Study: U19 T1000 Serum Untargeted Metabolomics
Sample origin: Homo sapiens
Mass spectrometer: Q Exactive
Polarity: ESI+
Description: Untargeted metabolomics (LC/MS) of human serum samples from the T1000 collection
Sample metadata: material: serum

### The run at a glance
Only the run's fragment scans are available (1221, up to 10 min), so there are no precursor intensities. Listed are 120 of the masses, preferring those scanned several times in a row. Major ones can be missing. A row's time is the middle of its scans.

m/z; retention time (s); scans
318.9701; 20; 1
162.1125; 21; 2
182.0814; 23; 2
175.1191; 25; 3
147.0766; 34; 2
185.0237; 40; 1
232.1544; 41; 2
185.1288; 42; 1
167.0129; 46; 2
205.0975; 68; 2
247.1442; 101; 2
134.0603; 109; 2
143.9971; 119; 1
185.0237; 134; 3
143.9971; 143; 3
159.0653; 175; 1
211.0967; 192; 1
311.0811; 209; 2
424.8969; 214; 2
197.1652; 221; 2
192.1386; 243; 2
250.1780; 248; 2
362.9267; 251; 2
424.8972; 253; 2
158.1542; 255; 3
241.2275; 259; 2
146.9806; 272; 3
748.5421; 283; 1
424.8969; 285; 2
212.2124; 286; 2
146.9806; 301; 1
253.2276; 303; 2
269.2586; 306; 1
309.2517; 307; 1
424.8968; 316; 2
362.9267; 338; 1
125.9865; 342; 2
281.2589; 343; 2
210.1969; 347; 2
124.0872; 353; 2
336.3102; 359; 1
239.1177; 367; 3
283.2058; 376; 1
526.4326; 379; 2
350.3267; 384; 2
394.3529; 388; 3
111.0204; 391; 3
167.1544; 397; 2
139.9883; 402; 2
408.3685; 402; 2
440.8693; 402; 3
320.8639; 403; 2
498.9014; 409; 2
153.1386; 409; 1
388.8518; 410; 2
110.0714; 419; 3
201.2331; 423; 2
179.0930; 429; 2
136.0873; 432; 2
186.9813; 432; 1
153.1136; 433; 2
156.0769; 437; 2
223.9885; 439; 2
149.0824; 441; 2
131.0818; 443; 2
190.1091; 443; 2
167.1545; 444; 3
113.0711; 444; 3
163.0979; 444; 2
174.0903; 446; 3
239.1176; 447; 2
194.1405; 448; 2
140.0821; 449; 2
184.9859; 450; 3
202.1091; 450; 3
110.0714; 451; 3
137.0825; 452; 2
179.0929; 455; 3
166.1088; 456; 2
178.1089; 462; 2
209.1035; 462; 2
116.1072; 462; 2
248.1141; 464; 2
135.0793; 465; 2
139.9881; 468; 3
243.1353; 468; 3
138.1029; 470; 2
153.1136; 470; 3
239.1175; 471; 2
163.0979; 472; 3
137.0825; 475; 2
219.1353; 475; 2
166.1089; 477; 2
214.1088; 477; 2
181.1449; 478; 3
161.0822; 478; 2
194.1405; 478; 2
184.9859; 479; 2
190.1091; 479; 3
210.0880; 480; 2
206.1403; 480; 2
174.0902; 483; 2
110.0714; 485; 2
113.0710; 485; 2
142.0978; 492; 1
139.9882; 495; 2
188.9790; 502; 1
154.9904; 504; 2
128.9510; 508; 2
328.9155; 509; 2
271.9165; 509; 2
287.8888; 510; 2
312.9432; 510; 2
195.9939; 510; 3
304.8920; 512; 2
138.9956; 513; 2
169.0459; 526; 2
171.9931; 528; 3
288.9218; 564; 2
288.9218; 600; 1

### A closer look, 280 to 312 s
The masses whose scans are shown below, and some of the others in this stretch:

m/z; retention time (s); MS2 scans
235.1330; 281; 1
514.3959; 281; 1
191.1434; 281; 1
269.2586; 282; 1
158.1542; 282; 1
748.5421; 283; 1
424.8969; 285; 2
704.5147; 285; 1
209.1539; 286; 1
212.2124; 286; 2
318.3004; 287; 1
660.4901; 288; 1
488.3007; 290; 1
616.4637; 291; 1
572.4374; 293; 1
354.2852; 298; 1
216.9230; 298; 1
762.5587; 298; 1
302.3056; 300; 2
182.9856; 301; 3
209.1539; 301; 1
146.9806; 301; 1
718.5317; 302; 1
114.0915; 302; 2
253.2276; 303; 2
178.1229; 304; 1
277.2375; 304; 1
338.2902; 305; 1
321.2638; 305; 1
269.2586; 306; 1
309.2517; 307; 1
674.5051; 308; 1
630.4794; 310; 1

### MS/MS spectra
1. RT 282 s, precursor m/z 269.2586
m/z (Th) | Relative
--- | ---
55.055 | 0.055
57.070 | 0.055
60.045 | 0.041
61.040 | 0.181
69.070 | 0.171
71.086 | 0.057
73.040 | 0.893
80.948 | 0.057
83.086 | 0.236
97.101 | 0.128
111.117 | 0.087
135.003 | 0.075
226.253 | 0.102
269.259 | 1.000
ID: Likely formula C16H32N2O ([M+H]+, ion C16H33N2O+).
Fragment ions:
- m/z 55.055 C4H7+
- m/z 57.070 C4H9+
- m/z 60.045 C2H6NO+
- m/z 69.070 C5H9+
- m/z 71.086 C5H11+
- m/z 73.040 C2H5N2O+
- m/z 83.086 C6H11+
- m/z 97.101 C7H13+
- m/z 111.117 C8H15+
- m/z 226.253 C15H32N+ (loss of HNCO)
- m/z 269.259 precursor

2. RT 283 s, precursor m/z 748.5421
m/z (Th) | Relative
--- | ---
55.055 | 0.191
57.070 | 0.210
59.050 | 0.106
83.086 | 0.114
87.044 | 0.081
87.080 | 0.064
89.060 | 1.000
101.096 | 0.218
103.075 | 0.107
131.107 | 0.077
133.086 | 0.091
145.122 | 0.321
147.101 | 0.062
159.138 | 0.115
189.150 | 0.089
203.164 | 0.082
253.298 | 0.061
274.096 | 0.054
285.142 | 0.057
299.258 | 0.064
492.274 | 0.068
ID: Likely formula C36H74O14 ([M+NH4]+, ion C36H78NO14+). Class: Organooxygen compounds.
Fragment ions:
- m/z 55.055 C4H7+
- m/z 57.070 C4H9+
- m/z 59.050 C3H7O+
- m/z 83.086 C6H11+
- m/z 87.044 C4H7O2+
- m/z 87.080 C5H11O+
- m/z 89.060 C4H9O2+
- m/z 101.096 C6H13O+
- m/z 103.075 C5H11O2+
- m/z 131.107 C7H15O2+
- m/z 133.086 C6H13O3+
- m/z 145.122 C8H17O2+
- m/z 147.101 C7H15O3+
- m/z 159.138 C9H19O2+
- m/z 189.150 C10H21O3+
- m/z 203.164 C11H23O3+
- m/z 299.258 C18H35O3+

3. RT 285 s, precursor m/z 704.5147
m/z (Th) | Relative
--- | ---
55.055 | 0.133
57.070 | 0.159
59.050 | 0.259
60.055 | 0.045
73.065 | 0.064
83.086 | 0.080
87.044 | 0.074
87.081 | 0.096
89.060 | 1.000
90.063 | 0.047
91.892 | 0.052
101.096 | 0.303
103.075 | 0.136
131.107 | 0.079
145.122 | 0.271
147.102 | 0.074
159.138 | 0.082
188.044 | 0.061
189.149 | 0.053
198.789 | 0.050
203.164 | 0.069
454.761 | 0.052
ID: Likely formula C34H70O13 ([M+NH4]+, ion C34H74NO13+). Class: Organooxygen compounds.
Fragment ions:
- m/z 55.055 C4H7+
- m/z 57.070 C4H9+
- m/z 59.050 C3H7O+
- m/z 73.065 C4H9O+
- m/z 83.086 C6H11+
- m/z 87.044 C4H7O2+
- m/z 87.081 C5H11O+
- m/z 89.060 C4H9O2+
- m/z 101.096 C6H13O+
- m/z 103.075 C5H11O2+
- m/z 131.107 C7H15O2+
- m/z 145.122 C8H17O2+
- m/z 147.102 C7H15O3+
- m/z 159.138 C9H19O2+
- m/z 189.149 C10H21O3+
- m/z 203.164 C11H23O3+

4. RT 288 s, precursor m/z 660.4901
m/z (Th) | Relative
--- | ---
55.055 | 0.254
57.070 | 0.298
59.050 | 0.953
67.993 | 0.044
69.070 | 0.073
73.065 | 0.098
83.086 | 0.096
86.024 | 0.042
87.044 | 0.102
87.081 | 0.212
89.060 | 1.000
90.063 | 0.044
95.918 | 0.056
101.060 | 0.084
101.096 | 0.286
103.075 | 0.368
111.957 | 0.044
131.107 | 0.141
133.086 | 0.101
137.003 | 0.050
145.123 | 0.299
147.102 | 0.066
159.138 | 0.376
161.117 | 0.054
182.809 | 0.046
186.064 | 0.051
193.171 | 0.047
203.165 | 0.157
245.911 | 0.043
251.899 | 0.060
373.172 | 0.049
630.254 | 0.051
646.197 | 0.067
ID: Likely formula C32H66O12 ([M+NH4]+, ion C32H70NO12+). Class: Organooxygen compounds.
Fragment ions:
- m/z 55.055 C4H7+
- m/z 57.070 C4H9+
- m/z 59.050 C3H7O+
- m/z 69.070 C5H9+
- m/z 73.065 C4H9O+
- m/z 83.086 C6H11+
- m/z 87.044 C4H7O2+
- m/z 87.081 C5H11O+
- m/z 89.060 C4H9O2+
- m/z 101.060 C5H9O2+
- m/z 101.096 C6H13O+
- m/z 103.075 C5H11O2+
- m/z 131.107 C7H15O2+
- m/z 133.086 C6H13O3+
- m/z 145.123 C8H17O2+
- m/z 147.102 C7H15O3+
- m/z 159.138 C9H19O2+
- m/z 161.117 C8H17O3+
- m/z 203.165 C11H23O3+

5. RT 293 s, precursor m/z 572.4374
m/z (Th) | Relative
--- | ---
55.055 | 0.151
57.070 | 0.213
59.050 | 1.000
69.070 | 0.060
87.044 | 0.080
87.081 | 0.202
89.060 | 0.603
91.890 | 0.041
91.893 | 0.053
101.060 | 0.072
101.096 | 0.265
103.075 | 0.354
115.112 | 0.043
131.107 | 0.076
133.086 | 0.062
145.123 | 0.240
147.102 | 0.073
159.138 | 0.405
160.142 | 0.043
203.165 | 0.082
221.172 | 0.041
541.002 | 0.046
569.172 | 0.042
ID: Likely formula C28H58O10 ([M+NH4]+, ion C28H62NO10+). Class: Organooxygen compounds.
Fragment ions:
- m/z 55.055 C4H7+
- m/z 57.070 C4H9+
- m/z 59.050 C3H7O+
- m/z 69.070 C5H9+
- m/z 87.044 C4H7O2+
- m/z 87.081 C5H11O+
- m/z 89.060 C4H9O2+
- m/z 101.060 C5H9O2+
- m/z 101.096 C6H13O+
- m/z 103.075 C5H11O2+
- m/z 115.112 C7H15O+
- m/z 131.107 C7H15O2+
- m/z 133.086 C6H13O3+
- m/z 145.123 C8H17O2+
- m/z 147.102 C7H15O3+
- m/z 159.138 C9H19O2+
- m/z 203.165 C11H23O3+

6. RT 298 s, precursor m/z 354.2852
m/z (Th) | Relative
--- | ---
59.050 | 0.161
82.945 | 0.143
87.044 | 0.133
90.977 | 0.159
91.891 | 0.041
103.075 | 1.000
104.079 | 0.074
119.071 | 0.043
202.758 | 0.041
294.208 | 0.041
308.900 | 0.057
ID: Likely formula C17H36O6 ([M+NH4]+, ion C17H40NO6+). Class: Organooxygen compounds.
Candidates for C17H36O6 [M+NH4]+, with the chance of each:
- CCCCCCOCCOCCOCCOCCOCCOC: 15%
- none of these: 85%
Fragment ions:
- m/z 59.050 C3H7O+
- m/z 87.044 C4H7O2+
- m/z 103.075 C5H11O2+
- m/z 119.071 C5H11O3+

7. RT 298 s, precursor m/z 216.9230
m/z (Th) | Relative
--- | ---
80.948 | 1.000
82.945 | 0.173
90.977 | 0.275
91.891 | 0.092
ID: Probably not a sample metabolite as such: salt cluster ion, C2O2ClF3Na3+.

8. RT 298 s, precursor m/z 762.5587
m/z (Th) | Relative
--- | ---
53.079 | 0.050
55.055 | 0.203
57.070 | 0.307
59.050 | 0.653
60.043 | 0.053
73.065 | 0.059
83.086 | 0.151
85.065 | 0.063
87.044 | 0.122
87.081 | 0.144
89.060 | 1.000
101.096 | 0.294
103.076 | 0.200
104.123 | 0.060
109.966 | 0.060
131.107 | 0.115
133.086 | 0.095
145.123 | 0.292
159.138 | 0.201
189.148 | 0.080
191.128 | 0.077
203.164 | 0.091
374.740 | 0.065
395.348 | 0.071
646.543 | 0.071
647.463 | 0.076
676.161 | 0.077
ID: Ion formula probably C37H80NO14+. Class: Organooxygen compounds.
Fragment ions:
- m/z 55.055 C4H7+
- m/z 57.070 C4H9+
- m/z 59.050 C3H7O+
- m/z 73.065 C4H9O+
- m/z 83.086 C6H11+
- m/z 85.065 C5H9O+
- m/z 87.044 C4H7O2+
- m/z 87.081 C5H11O+
- m/z 89.060 C4H9O2+
- m/z 101.096 C6H13O+
- m/z 103.076 C5H11O2+
- m/z 131.107 C7H15O2+
- m/z 133.086 C6H13O3+
- m/z 145.123 C8H17O2+
- m/z 159.138 C9H19O2+
- m/z 189.148 C10H21O3+
- m/z 191.128 C9H19O4+
- m/z 203.164 C11H23O3+

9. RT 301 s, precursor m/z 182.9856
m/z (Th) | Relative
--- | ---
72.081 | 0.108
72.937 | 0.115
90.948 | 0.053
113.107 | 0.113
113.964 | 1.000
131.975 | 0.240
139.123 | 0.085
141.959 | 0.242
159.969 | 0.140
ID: Reads as inorganic or metal-containing ion.

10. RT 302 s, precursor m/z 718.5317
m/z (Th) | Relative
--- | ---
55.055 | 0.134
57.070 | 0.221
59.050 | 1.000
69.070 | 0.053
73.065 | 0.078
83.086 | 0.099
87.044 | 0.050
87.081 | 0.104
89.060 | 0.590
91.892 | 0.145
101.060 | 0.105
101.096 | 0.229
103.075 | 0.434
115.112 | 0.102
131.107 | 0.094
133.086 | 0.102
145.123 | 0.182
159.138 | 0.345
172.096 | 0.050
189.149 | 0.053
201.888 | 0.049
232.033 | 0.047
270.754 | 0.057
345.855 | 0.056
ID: Likely formula C35H72O13 ([M+NH4]+, ion C35H76NO13+). Class: Organooxygen compounds.
Fragment ions:
- m/z 55.055 C4H7+
- m/z 57.070 C4H9+
- m/z 59.050 C3H7O+
- m/z 69.070 C5H9+
- m/z 73.065 C4H9O+
- m/z 83.086 C6H11+
- m/z 87.044 C4H7O2+
- m/z 87.081 C5H11O+
- m/z 89.060 C4H9O2+
- m/z 101.060 C5H9O2+
- m/z 101.096 C6H13O+
- m/z 103.075 C5H11O2+
- m/z 115.112 C7H15O+
- m/z 131.107 C7H15O2+
- m/z 133.086 C6H13O3+
- m/z 145.123 C8H17O2+
- m/z 159.138 C9H19O2+
- m/z 172.096 C8H14NO3+
- m/z 189.149 C10H21O3+

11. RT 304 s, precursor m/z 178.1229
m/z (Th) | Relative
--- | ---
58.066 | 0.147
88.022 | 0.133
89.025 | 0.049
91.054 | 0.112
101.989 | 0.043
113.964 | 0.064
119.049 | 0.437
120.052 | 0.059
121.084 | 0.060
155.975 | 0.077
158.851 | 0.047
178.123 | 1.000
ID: Ion formula C11H16NO+; adduct and structure open. A better scan would help confirm this.
Fragment ions:
- m/z 58.066 C3H8N+
- m/z 91.054 C7H7+ (loss of C4H9NO)
- m/z 119.049 C8H7O+ (loss of C3H9N)
- m/z 178.123 precursor

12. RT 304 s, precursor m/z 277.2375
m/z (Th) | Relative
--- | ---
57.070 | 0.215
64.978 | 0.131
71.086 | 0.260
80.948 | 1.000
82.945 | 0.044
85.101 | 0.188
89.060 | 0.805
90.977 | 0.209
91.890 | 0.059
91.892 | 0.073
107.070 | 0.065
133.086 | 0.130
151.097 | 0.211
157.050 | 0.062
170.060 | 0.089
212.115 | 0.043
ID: Ion formula C15H33O4+; adduct and structure open. Class: Organooxygen compounds.
Fragment ions:
- m/z 57.070 C4H9+
- m/z 71.086 C5H11+
- m/z 85.101 C6H13+
- m/z 107.070 C4H11O3+
- m/z 151.097 C6H15O4+

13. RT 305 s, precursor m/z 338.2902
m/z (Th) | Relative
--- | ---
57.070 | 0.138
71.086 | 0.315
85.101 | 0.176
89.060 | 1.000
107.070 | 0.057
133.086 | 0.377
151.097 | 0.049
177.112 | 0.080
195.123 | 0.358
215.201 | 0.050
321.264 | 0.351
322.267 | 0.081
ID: Likely formula C17H36O5 ([M+NH4]+, ion C17H40NO5+). Class: Organooxygen compounds.
Candidates for C17H36O5 [M+NH4]+, with the chance of each:
- 2-[2-[2-(2-nonoxyethoxy)ethoxy]ethoxy]ethanol, CCCCCCCCCOCCOCCOCCOCCO: 29%
- 2-[2-[2-[2-(7-methyloctoxy)ethoxy]ethoxy]ethoxy]ethanol, CC(C)CCCCCCOCCOCCOCCOCCO: 18%
- 2-[2-[2-[2-(6-methyloctoxy)ethoxy]ethoxy]ethoxy]ethanol, CCC(C)CCCCCOCCOCCOCCOCCO: 9%
- none of these: 44%
Fragment ions:
- m/z 57.070 C4H9+
- m/z 71.086 C5H11+
- m/z 85.101 C6H13+
- m/z 107.070 C4H11O3+
- m/z 151.097 C6H15O4+
- m/z 195.123 C8H19O5+
- m/z 321.264 C17H37O5+ (loss of NH3)

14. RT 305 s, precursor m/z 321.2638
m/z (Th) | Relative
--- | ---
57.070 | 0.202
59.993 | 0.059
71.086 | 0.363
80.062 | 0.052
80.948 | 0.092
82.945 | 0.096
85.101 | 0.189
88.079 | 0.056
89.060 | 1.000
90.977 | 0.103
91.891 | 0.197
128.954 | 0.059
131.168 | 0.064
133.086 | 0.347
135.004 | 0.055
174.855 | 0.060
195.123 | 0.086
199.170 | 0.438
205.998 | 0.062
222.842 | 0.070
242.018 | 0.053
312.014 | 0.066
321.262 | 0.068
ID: Elutes with scan 13, and together they fit one molecule, C17H36O5, as [M+NH4]+ there and [M+H]+ here. That would make the ion C17H37O5+.
Candidates for C17H36O5 [M+H]+, with the chance of each:
- 2-[2-[2-(2-nonoxyethoxy)ethoxy]ethoxy]ethanol, CCCCCCCCCOCCOCCOCCOCCO: 53%
- 2-[2-[2-[2-(3-methyloctoxy)ethoxy]ethoxy]ethoxy]ethanol, CCCCCC(C)CCOCCOCCOCCOCCO: 4%
- none of these: 43%
Fragment ions:
- m/z 57.070 C4H9+
- m/z 71.086 C5H11+
- m/z 85.101 C6H13+
- m/z 195.123 C8H19O5+
- m/z 321.262 precursor

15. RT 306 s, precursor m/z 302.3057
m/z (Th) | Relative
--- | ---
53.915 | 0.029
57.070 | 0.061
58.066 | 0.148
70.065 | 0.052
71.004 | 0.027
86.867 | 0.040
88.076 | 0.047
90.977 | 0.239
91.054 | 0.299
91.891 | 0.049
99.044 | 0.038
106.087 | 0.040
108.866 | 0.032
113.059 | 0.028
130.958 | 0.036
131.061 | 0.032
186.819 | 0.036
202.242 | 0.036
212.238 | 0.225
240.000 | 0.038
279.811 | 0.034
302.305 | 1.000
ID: Ion formula probably C18H40NO2+.

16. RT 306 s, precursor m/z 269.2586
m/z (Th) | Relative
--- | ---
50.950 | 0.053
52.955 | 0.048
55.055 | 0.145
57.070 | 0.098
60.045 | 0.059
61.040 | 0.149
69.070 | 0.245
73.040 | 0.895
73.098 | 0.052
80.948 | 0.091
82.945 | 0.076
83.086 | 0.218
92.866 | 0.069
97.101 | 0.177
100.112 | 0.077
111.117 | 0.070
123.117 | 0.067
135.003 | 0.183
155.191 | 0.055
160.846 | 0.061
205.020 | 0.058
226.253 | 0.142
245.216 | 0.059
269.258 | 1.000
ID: Likely formula C16H32N2O ([M+H]+, ion C16H33N2O+).
Fragment ions:
- m/z 55.055 C4H7+
- m/z 57.070 C4H9+
- m/z 60.045 C2H6NO+
- m/z 69.070 C5H9+
- m/z 73.040 C2H5N2O+
- m/z 83.086 C6H11+
- m/z 97.101 C7H13+
- m/z 100.112 C6H14N+
- m/z 111.117 C8H15+
- m/z 123.117 C9H15+
- m/z 226.253 C15H32N+ (loss of HNCO)
- m/z 269.258 precursor

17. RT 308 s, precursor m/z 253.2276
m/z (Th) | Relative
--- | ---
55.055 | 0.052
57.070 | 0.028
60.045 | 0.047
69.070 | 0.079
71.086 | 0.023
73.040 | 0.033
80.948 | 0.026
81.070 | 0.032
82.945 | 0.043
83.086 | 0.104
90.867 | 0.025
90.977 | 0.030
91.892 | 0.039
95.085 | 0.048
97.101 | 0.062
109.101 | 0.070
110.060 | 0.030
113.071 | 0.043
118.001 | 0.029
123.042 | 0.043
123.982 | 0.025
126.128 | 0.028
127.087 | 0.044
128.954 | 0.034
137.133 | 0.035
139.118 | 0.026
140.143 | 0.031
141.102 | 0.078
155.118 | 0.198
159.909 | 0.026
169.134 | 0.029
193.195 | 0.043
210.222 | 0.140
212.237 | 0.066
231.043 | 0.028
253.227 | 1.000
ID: Ion formula probably C15H29N2O+. A better scan would help confirm this.
Fragment ions:
- m/z 55.055 C4H7+
- m/z 57.070 C4H9+
- m/z 60.045 C2H6NO+
- m/z 69.070 C5H9+
- m/z 71.086 C5H11+
- m/z 73.040 C2H5N2O+
- m/z 81.070 C6H9+
- m/z 83.086 C6H11+
- m/z 95.085 C7H11+
- m/z 97.101 C7H13+
- m/z 109.101 C8H13+
- m/z 110.060 C6H8NO+
- m/z 113.071 C5H9N2O+
- m/z 126.128 C8H16N+
- m/z 127.087 C6H11N2O+
- m/z 137.133 C10H17+
- m/z 140.143 C9H18N+
- m/z 141.102 C7H13N2O+
- m/z 155.118 C8H15N2O+ (loss of C7H14)
- m/z 169.134 C9H17N2O+ (loss of C6H12)
- m/z 193.195 C14H25+ (loss of CH4N2O)
- m/z 210.222 C14H28N+ (loss of HNCO)
- m/z 253.227 precursor

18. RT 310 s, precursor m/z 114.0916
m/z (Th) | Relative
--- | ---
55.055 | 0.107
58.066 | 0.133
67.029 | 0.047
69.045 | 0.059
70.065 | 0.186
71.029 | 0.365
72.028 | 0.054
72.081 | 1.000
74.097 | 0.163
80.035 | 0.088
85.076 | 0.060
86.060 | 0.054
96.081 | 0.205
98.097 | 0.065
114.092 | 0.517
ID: Likely formula C6H11NO ([M+H]+, ion C6H12NO+).
Candidates for C6H11NO [M+H]+, with the chance of each:
- 3-iminohexan-2-one, CCCC(=N)C(C)=O: 8%
- 2-Acetylpyrrolidine, CC(=O)C1CCCN1: 5%
- 5-iminohexan-2-one, CC(=N)CCC(C)=O: 3%
- none of these: 84%
Fragment ions:
- m/z 55.055 C4H7+ (loss of C2H5NO)
- m/z 58.066 C3H8N+ (loss of C3H4O)
- m/z 70.065 C4H8N+ (loss of C2H4O)
- m/z 72.081 C4H10N+ (loss of C2H2O)
- m/z 86.060 C4H8NO+ (loss of C2H4)
- m/z 96.081 C6H10N+ (loss of H2O)
- m/z 114.092 precursor

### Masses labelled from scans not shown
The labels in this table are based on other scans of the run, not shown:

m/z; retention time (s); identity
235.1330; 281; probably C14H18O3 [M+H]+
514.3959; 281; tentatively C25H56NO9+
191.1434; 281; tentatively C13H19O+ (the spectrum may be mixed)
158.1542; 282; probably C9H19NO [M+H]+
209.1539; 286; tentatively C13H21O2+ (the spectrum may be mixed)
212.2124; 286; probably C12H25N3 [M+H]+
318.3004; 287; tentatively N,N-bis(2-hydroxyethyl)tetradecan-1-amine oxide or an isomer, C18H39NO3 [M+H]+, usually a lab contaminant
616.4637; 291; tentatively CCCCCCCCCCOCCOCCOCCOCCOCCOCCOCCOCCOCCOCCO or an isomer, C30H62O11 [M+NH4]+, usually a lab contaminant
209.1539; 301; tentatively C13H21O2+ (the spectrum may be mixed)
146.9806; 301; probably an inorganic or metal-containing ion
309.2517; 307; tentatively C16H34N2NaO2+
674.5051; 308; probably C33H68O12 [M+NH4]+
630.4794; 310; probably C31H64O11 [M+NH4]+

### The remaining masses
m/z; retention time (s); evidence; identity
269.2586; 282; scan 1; probably C16H32N2O [M+H]+
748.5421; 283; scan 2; probably C36H74O14 [M+NH4]+
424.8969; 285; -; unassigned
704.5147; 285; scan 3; probably C34H70O13 [M+NH4]+
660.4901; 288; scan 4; probably C32H66O12 [M+NH4]+
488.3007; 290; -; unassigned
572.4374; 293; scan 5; probably C28H58O10 [M+NH4]+
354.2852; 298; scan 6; probably C17H36O6 [M+NH4]+
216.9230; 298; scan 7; probably a salt cluster ion
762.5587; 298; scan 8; tentatively C37H80NO14+
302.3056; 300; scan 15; tentatively C18H40NO2+
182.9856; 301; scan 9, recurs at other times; probably an inorganic or metal-containing ion (perhaps background, or a peak's tail)
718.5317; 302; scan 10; probably C35H72O13 [M+NH4]+
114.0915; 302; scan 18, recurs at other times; probably C6H11NO [M+H]+ (perhaps background, or a peak's tail)
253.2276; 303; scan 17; tentatively C15H29N2O+
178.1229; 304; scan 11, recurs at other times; probably C11H16NO+ (perhaps background, or a peak's tail)
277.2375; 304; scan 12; C15H33O4+
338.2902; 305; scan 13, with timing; probably [M+NH4]+ of the molecule that gives 321.2638 (C17H36O5)
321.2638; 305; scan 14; probably C17H36O5 [M+H]+
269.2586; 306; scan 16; probably C16H32N2O [M+H]+

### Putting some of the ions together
- At 305 s, 2 masses probably come from one molecule, C17H36O5: 321.2638 [M+H]+ and 338.2902 [M+NH4]+.